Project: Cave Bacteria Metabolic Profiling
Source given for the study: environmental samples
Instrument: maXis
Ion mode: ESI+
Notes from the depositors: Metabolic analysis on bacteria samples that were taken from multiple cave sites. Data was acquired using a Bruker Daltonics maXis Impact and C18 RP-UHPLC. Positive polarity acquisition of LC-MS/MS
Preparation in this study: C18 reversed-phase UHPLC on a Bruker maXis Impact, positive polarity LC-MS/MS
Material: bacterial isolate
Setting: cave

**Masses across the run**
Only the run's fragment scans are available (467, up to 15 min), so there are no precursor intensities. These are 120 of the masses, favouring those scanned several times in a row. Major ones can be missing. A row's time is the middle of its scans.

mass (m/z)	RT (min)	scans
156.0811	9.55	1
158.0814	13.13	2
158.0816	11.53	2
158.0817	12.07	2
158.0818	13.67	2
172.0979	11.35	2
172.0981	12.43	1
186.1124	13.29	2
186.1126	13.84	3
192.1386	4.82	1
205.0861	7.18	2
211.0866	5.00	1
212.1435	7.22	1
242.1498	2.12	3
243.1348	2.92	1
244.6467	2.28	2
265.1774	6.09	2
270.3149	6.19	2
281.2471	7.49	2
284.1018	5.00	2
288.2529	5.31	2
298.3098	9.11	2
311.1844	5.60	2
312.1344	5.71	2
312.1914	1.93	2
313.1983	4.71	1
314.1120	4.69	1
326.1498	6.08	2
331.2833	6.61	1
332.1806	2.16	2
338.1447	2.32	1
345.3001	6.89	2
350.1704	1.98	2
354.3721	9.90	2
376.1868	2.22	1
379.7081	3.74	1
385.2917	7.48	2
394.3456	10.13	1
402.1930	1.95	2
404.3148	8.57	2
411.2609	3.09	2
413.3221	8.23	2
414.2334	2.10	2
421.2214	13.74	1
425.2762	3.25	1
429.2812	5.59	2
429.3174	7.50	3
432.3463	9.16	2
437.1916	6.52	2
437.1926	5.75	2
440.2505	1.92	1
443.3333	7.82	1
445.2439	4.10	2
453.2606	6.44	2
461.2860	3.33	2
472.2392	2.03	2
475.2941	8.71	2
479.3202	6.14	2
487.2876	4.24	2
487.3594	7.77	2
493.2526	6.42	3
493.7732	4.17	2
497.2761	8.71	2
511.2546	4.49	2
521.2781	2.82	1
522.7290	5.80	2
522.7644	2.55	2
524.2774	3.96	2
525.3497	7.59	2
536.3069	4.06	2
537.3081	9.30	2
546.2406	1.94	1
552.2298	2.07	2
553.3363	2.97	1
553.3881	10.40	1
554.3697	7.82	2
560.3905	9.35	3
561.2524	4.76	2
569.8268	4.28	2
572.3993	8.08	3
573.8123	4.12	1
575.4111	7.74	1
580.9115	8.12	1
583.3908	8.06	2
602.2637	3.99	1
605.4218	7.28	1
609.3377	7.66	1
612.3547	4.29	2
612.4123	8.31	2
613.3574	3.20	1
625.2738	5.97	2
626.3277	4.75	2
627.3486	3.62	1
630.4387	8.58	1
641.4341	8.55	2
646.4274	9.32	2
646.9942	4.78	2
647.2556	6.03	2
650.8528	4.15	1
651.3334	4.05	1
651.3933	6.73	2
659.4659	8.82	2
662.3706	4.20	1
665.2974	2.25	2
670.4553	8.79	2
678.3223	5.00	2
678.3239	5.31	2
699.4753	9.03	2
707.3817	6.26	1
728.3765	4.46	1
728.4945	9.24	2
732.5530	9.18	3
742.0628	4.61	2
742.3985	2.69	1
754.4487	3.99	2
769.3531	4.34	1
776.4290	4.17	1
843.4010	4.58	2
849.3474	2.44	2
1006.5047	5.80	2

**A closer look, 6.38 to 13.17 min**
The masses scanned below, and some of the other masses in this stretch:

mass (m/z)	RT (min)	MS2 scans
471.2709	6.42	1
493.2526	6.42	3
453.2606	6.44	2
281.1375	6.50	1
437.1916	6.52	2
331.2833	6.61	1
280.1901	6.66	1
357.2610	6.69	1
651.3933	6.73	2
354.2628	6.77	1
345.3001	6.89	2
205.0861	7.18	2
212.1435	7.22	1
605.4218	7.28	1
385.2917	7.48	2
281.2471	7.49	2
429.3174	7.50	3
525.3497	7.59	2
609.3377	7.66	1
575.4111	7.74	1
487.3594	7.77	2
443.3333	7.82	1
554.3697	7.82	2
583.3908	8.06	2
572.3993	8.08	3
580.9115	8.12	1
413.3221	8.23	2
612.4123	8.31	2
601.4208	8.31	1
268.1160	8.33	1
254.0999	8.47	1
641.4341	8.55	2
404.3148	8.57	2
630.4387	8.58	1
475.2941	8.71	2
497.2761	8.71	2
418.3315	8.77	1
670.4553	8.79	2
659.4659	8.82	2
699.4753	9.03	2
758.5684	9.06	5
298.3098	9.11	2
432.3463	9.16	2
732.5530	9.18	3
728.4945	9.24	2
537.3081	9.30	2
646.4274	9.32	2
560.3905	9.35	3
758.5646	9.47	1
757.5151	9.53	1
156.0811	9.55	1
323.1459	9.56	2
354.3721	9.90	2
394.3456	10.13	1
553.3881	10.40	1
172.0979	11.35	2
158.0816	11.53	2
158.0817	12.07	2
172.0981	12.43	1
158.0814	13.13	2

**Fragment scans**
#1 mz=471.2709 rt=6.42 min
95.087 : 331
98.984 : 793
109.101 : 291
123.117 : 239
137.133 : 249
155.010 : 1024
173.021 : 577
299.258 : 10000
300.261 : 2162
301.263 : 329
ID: [M+H]+ of LPG 15:0, C21H43O9P.
Assigned peaks:
  m/z 98.984 H4O4P+
  m/z 155.010 C3H8O5P+
  m/z 173.021 C3H10O6P+
  m/z 299.258 C18H35O3+

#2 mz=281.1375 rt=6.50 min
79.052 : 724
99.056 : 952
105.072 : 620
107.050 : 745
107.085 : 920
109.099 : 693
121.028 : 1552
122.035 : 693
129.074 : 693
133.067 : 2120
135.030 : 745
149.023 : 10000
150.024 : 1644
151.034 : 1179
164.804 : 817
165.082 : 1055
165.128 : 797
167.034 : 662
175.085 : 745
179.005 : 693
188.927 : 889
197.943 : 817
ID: Likely formula C15H20O5 ([M+H]+, ion C15H21O5+). Class: Benzene and substituted derivatives.
Assigned peaks:
  m/z 107.050 C7H7O+
  m/z 107.085 C8H11+
  m/z 121.028 C7H5O2+
  m/z 135.030 C4H7O5+
  m/z 149.023 C8H5O3+
  m/z 165.128 C11H17O+
  m/z 167.034 C8H7O4+

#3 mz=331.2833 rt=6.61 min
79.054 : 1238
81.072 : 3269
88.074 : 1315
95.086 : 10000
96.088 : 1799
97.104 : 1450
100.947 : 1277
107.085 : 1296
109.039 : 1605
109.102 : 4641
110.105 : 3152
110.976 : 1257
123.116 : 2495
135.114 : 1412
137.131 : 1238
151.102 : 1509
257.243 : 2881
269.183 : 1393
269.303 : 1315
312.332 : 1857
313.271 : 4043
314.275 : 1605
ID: Ion formula C19H39O4+; adduct and structure open.

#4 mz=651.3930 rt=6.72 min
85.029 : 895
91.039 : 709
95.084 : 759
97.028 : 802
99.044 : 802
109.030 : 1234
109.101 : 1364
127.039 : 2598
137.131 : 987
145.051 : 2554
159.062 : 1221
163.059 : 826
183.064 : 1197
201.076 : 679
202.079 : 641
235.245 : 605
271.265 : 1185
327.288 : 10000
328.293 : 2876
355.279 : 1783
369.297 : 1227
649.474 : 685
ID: Tentative composition C32H59O13+.
Assigned peaks:
  m/z 85.029 C4H5O2+
  m/z 91.039 C3H7O3+
  m/z 95.084 C7H11+
  m/z 97.028 C5H5O2+
  m/z 99.044 C5H7O2+
  m/z 109.030 C6H5O2+
  m/z 109.101 C8H13+
  m/z 127.039 C6H7O3+
  m/z 137.131 C10H17+
  m/z 145.051 C6H9O4+
  m/z 163.059 C6H11O5+
  m/z 183.064 C9H11O4+
  m/z 201.076 C9H13O5+
  m/z 235.245 C17H31+
  m/z 271.265 C17H35O2+
  m/z 327.288 C20H39O3+
  m/z 369.297 C22H41O4+
Structure candidates for C32H58O13 [M+H]+, most likely first:
  20% CCOC(=O)CCCCCCCC=CCCCCCCC(C)OC1OC(CO)C(O)C(O)C1OC1OC(CO)C(O)C(O)C1O
  10% CCCCCCCCCC(=O)OCC1OC(OC2OC(COC(=O)CCCCCCCCC)C(O)C(O)C2O)C(O)C(O)C1O
  9% CC(CCCCCCC=CCCCCCCCCCC(=O)O)OC1OC(CO)C(O)C(O)C1OC1OC(CO)C(O)C(O)C1O
  5% 6-0-acetyl2-0-octadecanoy 1-alpha ,alpha-trehalose, CCCCCCCCCCCCCCCCCC(=O)OC1C(OC2OC(CO)C(O)C(O)C2O)OC(COC(C)=O)C(O)C1O
  56% something else

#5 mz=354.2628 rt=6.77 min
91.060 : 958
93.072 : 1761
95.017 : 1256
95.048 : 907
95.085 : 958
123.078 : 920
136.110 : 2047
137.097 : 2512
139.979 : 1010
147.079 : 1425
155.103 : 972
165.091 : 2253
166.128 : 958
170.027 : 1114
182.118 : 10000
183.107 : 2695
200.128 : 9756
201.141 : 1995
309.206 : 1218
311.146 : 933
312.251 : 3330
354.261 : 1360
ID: Ion formula C20H36NO4+; adduct and structure open.
Assigned peaks:
  m/z 93.072 C7H9+
  m/z 95.048 C6H7O+
  m/z 95.085 C7H11+
  m/z 136.110 C9H14N+
  m/z 137.097 C9H13O+
  m/z 147.079 C10H11O+
  m/z 165.091 C10H13O2+
  m/z 182.118 C10H16NO2+
  m/z 200.128 C10H18NO3+
  m/z 309.206 C18H29O4+ (loss of C2H7N)
  m/z 312.251 C18H34NO3+ (loss of C2H2O)
  m/z 354.261 precursor

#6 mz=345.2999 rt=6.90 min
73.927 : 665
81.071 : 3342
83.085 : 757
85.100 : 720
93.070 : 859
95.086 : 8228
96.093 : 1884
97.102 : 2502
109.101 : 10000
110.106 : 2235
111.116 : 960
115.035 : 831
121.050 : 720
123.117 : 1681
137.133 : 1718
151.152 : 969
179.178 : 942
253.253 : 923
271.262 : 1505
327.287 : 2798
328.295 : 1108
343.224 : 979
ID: Likely formula C20H40O4 ([M+H]+, ion C20H41O4+). Class: Glycerolipids.
Assigned peaks:
  m/z 81.071 C6H9+
  m/z 83.085 C6H11+
  m/z 85.100 C6H13+
  m/z 93.070 C7H9+
  m/z 95.086 C7H11+
  m/z 97.102 C7H13+
  m/z 109.101 C8H13+
  m/z 111.116 C8H15+
  m/z 121.050 C4H9O4+
  m/z 123.117 C9H15+
  m/z 137.133 C10H17+
  m/z 179.178 C13H23+
  m/z 253.253 C17H33O+ (loss of C3H8O3)
  m/z 271.262 C17H35O2+ (loss of C3H6O2)
  m/z 327.287 C20H39O3+ (loss of H2O)

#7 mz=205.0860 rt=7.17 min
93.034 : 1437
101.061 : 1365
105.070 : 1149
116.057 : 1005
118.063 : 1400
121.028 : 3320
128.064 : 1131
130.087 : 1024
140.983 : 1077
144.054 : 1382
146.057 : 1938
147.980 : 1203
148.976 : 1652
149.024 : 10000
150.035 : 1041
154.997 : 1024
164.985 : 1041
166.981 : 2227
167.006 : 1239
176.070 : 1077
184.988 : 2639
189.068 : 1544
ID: Tentative composition C12H13O3+. Much of the strong signal is not assigned to this ion.

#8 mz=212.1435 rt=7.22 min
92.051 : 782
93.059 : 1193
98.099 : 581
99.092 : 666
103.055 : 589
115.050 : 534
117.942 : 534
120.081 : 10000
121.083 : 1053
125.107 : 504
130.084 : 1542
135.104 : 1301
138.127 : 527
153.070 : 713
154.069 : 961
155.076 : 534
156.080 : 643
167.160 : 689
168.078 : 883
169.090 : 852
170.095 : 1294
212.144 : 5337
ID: Likely formula C15H17N ([M+H]+, ion C15H18N+). Class: Benzene and substituted derivatives.
Assigned peaks:
  m/z 92.051 C6H6N+
  m/z 103.055 C8H7+
  m/z 120.081 C8H10N+ (loss of C7H8)
  m/z 153.070 C12H9+ (loss of C3H9N)
  m/z 156.080 C11H10N+ (loss of C4H8)
  m/z 170.095 C12H12N+ (loss of C3H6)
  m/z 212.144 precursor
Structure candidates for C15H17N [M+H]+, most likely first:
  20% N-phenyl-4-propan-2-ylaniline, CC(C)c1ccc(Nc2ccccc2)cc1
  80% something else

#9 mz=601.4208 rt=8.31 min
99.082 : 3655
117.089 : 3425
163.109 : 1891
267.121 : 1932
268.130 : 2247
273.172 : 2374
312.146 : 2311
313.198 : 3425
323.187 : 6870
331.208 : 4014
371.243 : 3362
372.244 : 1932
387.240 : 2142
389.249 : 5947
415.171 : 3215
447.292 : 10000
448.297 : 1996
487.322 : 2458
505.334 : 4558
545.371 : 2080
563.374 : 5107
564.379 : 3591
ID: No formula scored well. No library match.

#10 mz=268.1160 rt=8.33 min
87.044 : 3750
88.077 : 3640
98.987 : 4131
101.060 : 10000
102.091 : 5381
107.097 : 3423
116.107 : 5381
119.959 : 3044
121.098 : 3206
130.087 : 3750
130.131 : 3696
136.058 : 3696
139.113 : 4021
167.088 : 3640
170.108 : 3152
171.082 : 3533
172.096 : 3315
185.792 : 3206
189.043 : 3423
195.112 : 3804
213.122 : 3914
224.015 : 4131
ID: Small ions: 88.077 C4H10NO+, 87.044 C4H7O2+. No formula scored well. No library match.

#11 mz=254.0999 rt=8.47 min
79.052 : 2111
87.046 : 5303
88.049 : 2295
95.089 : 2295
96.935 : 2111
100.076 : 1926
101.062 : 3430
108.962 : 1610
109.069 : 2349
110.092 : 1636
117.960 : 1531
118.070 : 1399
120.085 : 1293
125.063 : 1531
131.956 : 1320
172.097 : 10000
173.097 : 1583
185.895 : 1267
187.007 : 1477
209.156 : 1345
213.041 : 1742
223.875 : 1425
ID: Small ions: 87.046 C4H7O2+. No formula scored well. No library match.

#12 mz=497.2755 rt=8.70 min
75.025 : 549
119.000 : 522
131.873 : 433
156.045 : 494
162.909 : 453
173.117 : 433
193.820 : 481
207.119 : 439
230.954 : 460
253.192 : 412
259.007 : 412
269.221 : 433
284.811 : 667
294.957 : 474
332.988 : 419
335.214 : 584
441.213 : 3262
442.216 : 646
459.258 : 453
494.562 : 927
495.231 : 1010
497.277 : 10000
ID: Ion formula C28H43NaO4P+; adduct and structure open. Another ion of the same compound would help confirm this.

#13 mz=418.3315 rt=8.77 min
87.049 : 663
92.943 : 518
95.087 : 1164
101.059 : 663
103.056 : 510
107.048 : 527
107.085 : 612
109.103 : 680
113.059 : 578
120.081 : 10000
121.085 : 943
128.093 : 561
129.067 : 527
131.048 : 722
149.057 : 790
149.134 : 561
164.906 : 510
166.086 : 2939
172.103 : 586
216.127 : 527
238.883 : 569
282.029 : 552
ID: Likely formula C26H43NO3 ([M+H]+, ion C26H44NO3+). Class: Carboxylic acids and derivatives.
Assigned peaks:
  m/z 95.087 C7H11+
  m/z 101.059 C5H9O2+
  m/z 103.056 C8H7+
  m/z 107.048 C7H7O+
  m/z 107.085 C8H11+
  m/z 109.103 C8H13+
  m/z 113.059 C6H9O2+
  m/z 120.081 C8H10N+
  m/z 131.048 C9H7O+
  m/z 149.134 C11H17+
  m/z 166.086 C9H12NO2+
Structure candidates for C26H43NO3 [M+H]+, most likely first:
  5% Phe-C17:0, CCCCCCCCCCCCCCCCC(=O)NC(Cc1ccccc1)C(=O)O (in silico)
  95% something else

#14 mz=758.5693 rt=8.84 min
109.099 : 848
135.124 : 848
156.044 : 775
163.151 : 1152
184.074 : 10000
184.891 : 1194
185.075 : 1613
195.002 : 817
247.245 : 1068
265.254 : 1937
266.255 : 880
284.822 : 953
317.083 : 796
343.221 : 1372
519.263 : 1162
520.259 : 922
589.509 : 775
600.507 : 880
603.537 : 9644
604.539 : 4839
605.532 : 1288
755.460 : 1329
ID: [M+H]+ of PC 34:2, C42H80NO8P (rule-based lipid annotation).
Assigned peaks:
  m/z 109.099 C8H13+
  m/z 184.074 C5H15NO4P+
  m/z 265.254 C18H33O+
  m/z 600.507 C35H71NO4P+
  m/z 603.537 C39H71O4+
  m/z 604.539 C35H75NO4P+

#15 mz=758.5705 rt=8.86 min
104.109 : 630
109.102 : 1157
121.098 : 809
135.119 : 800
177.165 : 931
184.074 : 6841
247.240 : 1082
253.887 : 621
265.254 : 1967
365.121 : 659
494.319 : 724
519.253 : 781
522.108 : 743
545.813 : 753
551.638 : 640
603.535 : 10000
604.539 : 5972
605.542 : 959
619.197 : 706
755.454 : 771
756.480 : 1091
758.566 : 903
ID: phosphatidylcholine; PC 34:2; C42H80NO8P; [M+H]+.
Assigned peaks:
  m/z 104.109 C5H14NO+
  m/z 109.102 C8H13+
  m/z 177.165 C13H21+
  m/z 247.240 C18H31+
  m/z 265.254 C18H33O+
  m/z 494.319 C24H49NO7P+
  m/z 603.535 C39H71O4+
  m/z 604.539 C35H75NO4P+
  m/z 758.566 precursor

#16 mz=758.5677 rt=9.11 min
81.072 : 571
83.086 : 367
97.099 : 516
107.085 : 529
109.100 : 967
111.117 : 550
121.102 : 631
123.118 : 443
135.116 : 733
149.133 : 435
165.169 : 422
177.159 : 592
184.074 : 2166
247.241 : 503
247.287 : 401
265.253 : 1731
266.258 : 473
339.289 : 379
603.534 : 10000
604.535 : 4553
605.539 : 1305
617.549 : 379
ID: Tentative composition C42H81NO8P+. Class: Glycerophospholipids.
Assigned peaks:
  m/z 81.072 C6H9+
  m/z 107.085 C8H11+
  m/z 109.100 C8H13+
  m/z 111.117 C8H15+
  m/z 121.102 C9H13+
  m/z 123.118 C9H15+
  m/z 135.116 C10H15+
  m/z 149.133 C11H17+
  m/z 247.241 C18H31+
  m/z 265.253 C18H33O+

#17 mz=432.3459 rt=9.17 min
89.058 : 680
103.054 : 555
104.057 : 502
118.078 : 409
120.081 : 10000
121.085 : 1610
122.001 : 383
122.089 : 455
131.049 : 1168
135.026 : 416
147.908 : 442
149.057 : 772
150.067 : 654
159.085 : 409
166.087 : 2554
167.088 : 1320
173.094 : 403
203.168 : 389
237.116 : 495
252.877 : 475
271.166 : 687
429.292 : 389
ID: Ion formula C27H46NO3+; adduct and structure open.
Assigned peaks:
  m/z 103.054 C8H7+
  m/z 120.081 C8H10N+
  m/z 131.049 C9H7O+
  m/z 166.087 C9H12NO2+
  m/z 173.094 C12H13O+

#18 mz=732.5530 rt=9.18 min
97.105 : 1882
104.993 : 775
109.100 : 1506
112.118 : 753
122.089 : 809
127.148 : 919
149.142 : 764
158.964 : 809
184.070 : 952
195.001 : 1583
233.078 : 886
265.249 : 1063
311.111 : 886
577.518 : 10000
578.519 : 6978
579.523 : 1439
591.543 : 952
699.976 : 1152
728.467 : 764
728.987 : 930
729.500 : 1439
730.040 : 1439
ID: Ion formula C40H79NO8P+; adduct and structure open. Class: Glycerophospholipids.
Assigned peaks:
  m/z 109.100 C8H13+
  m/z 127.148 C9H19+
  m/z 233.078 C6H18O7P+
  m/z 591.543 C35H76O4P+

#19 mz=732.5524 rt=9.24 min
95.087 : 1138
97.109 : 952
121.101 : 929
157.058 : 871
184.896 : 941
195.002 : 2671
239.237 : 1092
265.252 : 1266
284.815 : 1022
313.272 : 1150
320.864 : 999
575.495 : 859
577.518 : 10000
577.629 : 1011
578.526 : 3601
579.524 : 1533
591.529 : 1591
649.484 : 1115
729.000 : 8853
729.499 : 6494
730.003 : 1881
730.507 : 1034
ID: Ion formula C40H79NO8P+; adduct and structure open.

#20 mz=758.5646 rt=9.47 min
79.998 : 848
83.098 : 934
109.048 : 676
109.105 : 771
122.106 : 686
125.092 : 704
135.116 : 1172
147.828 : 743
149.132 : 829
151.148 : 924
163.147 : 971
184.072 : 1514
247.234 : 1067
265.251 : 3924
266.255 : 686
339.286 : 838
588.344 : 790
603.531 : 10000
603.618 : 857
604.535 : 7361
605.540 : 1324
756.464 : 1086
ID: Likely formula C42H80NO8P ([M+H]+, ion C42H81NO8P+). Class: Glycerophospholipids.
Assigned peaks:
  m/z 135.116 C10H15+
  m/z 149.132 C11H17+
  m/z 151.148 C11H19+
  m/z 163.147 C12H19+
  m/z 184.072 C5H15NO4P+
  m/z 265.251 C18H33O+
  m/z 339.286 C21H39O3+
Structure candidates for C42H80NO8P [M+H]+, most likely first:
  14% CCCCCCCCC=CCCCCCCCC(=O)OCC(COP(=O)(O)OCCNC)OC(=O)CCCCCCCC=CCCCCCCCC
  3% CCCCCCCCC=CCCCCCCCC(=O)OCC(COP(=O)(O)OCCCN)OC(=O)CCCCCCCC=CCCCCCCCC
  83% something else

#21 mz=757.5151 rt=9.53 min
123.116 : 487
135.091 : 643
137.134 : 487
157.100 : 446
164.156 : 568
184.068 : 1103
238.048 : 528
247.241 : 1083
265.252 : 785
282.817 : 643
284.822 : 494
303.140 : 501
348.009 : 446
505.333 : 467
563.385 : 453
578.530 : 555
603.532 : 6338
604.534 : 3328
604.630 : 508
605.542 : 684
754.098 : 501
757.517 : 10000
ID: Small ions: 137.134 C10H17+. No formula scored well. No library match.

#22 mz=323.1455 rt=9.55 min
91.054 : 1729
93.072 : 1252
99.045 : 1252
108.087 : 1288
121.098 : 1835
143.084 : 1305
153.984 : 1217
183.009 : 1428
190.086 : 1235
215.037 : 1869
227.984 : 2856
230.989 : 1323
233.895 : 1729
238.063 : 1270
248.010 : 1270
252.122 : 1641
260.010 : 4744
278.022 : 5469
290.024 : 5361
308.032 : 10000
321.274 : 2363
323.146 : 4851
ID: Precursor loses C6H12O6 to 143.084. Small ions: 93.072 C7H9+. No formula scored well. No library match.

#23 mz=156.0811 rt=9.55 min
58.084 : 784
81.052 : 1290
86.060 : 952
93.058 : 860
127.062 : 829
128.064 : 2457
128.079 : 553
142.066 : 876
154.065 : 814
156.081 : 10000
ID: Likely formula C11H9N ([M+H]+, ion C11H10N+).

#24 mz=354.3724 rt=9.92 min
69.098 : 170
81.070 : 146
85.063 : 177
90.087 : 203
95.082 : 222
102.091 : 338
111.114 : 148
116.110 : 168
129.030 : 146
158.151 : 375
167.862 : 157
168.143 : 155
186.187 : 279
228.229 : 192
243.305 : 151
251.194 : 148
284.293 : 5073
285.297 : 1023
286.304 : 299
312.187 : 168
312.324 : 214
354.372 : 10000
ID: Likely formula C23H47NO ([M+H]+, ion C23H48NO+).
Assigned peaks:
  m/z 102.091 C5H12NO+
  m/z 186.187 C11H24NO+
  m/z 284.293 C18H38NO+ (loss of C5H10)
  m/z 312.324 C20H42NO+ (loss of C3H6)
  m/z 354.372 precursor
Structure candidates for C23H47NO [M+H]+, most likely first:
  14% amylamine-C18:0, CCCCCCCCCCCCCCCCCC(=O)NCCCCC
  10% N-(3-methylbutyl)octadecanamide, CCCCCCCCCCCCCCCCCC(=O)NCCC(C)C
  76% something else

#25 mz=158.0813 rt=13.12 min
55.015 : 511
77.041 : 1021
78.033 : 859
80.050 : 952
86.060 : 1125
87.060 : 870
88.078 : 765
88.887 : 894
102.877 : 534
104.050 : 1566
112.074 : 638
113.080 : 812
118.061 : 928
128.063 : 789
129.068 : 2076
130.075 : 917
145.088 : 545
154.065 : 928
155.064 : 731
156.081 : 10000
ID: Tentative composition C7H12NO3+. This scan alone may not settle the call. Much of the strong signal is not assigned to this ion.

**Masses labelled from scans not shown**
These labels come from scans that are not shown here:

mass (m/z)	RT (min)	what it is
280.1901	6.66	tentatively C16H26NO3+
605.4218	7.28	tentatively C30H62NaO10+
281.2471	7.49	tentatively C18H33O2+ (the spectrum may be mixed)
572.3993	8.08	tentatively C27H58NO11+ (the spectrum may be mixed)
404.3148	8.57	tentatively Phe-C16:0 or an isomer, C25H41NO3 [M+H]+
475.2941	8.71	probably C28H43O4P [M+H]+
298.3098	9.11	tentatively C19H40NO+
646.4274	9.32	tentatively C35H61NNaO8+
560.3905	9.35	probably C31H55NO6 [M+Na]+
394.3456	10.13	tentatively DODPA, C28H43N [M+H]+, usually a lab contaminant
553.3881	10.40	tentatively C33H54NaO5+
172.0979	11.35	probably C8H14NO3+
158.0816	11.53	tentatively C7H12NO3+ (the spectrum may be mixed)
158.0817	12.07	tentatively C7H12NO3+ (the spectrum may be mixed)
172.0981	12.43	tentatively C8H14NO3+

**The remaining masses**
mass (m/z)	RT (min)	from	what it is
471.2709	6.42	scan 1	LPG 15:0, C21H43O9P [M+H]+
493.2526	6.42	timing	probably [M+Na]+ of the molecule that gives 471.2709 (LPG 15:0)
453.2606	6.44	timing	probably [M+H-H2O]+ of the molecule that gives 471.2709 (LPG 15:0)
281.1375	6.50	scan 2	probably C15H20O5 [M+H]+
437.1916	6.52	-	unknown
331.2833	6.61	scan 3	probably C19H39O4+
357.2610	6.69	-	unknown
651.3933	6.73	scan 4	tentatively C32H59O13+
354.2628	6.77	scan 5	C20H36NO4+
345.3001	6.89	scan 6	probably C20H40O4 [M+H]+
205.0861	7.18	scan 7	tentatively C12H13O3+ (the spectrum may be mixed)
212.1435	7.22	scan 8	probably C15H17N [M+H]+
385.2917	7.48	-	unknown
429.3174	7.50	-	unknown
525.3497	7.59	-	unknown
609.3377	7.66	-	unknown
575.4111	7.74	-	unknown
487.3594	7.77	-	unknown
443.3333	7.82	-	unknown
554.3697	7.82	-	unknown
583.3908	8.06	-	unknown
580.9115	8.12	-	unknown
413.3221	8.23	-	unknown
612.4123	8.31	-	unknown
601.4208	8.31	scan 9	unknown
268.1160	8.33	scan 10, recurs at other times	unknown (perhaps background, or a peak's tail)
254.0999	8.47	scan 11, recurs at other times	unknown (perhaps background, or a peak's tail)
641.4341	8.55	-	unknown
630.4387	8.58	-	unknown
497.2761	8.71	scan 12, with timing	probably [M+Na]+ of the molecule that gives 475.2941 (C28H43O4P)
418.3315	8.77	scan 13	probably C26H43NO3 [M+H]+
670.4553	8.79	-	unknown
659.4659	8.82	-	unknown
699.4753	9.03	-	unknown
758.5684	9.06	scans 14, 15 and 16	PC 34:2, C42H80NO8P [M+H]+
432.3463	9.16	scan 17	C27H46NO3+
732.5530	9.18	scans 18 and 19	C40H79NO8P+
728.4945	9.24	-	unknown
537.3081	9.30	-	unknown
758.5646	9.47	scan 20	probably C42H80NO8P [M+H]+
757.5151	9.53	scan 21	unknown
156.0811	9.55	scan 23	probably C11H9N [M+H]+
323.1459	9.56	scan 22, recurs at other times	unknown (perhaps background, or a peak's tail)
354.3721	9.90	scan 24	probably C23H47NO [M+H]+
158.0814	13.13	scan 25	tentatively C7H12NO3+ (the spectrum may be mixed)

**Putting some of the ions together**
- At 6.42 min, 3 masses probably come from one molecule, LPG 15:0 (C21H43O9P): 471.2709 [M+H]+, 493.2526 [M+Na]+ and 453.2606 [M+H-H2O]+.
- At 8.71 min, 2 masses probably come from one molecule, C28H43O4P: 475.2941 [M+H]+ and 497.2761 [M+Na]+.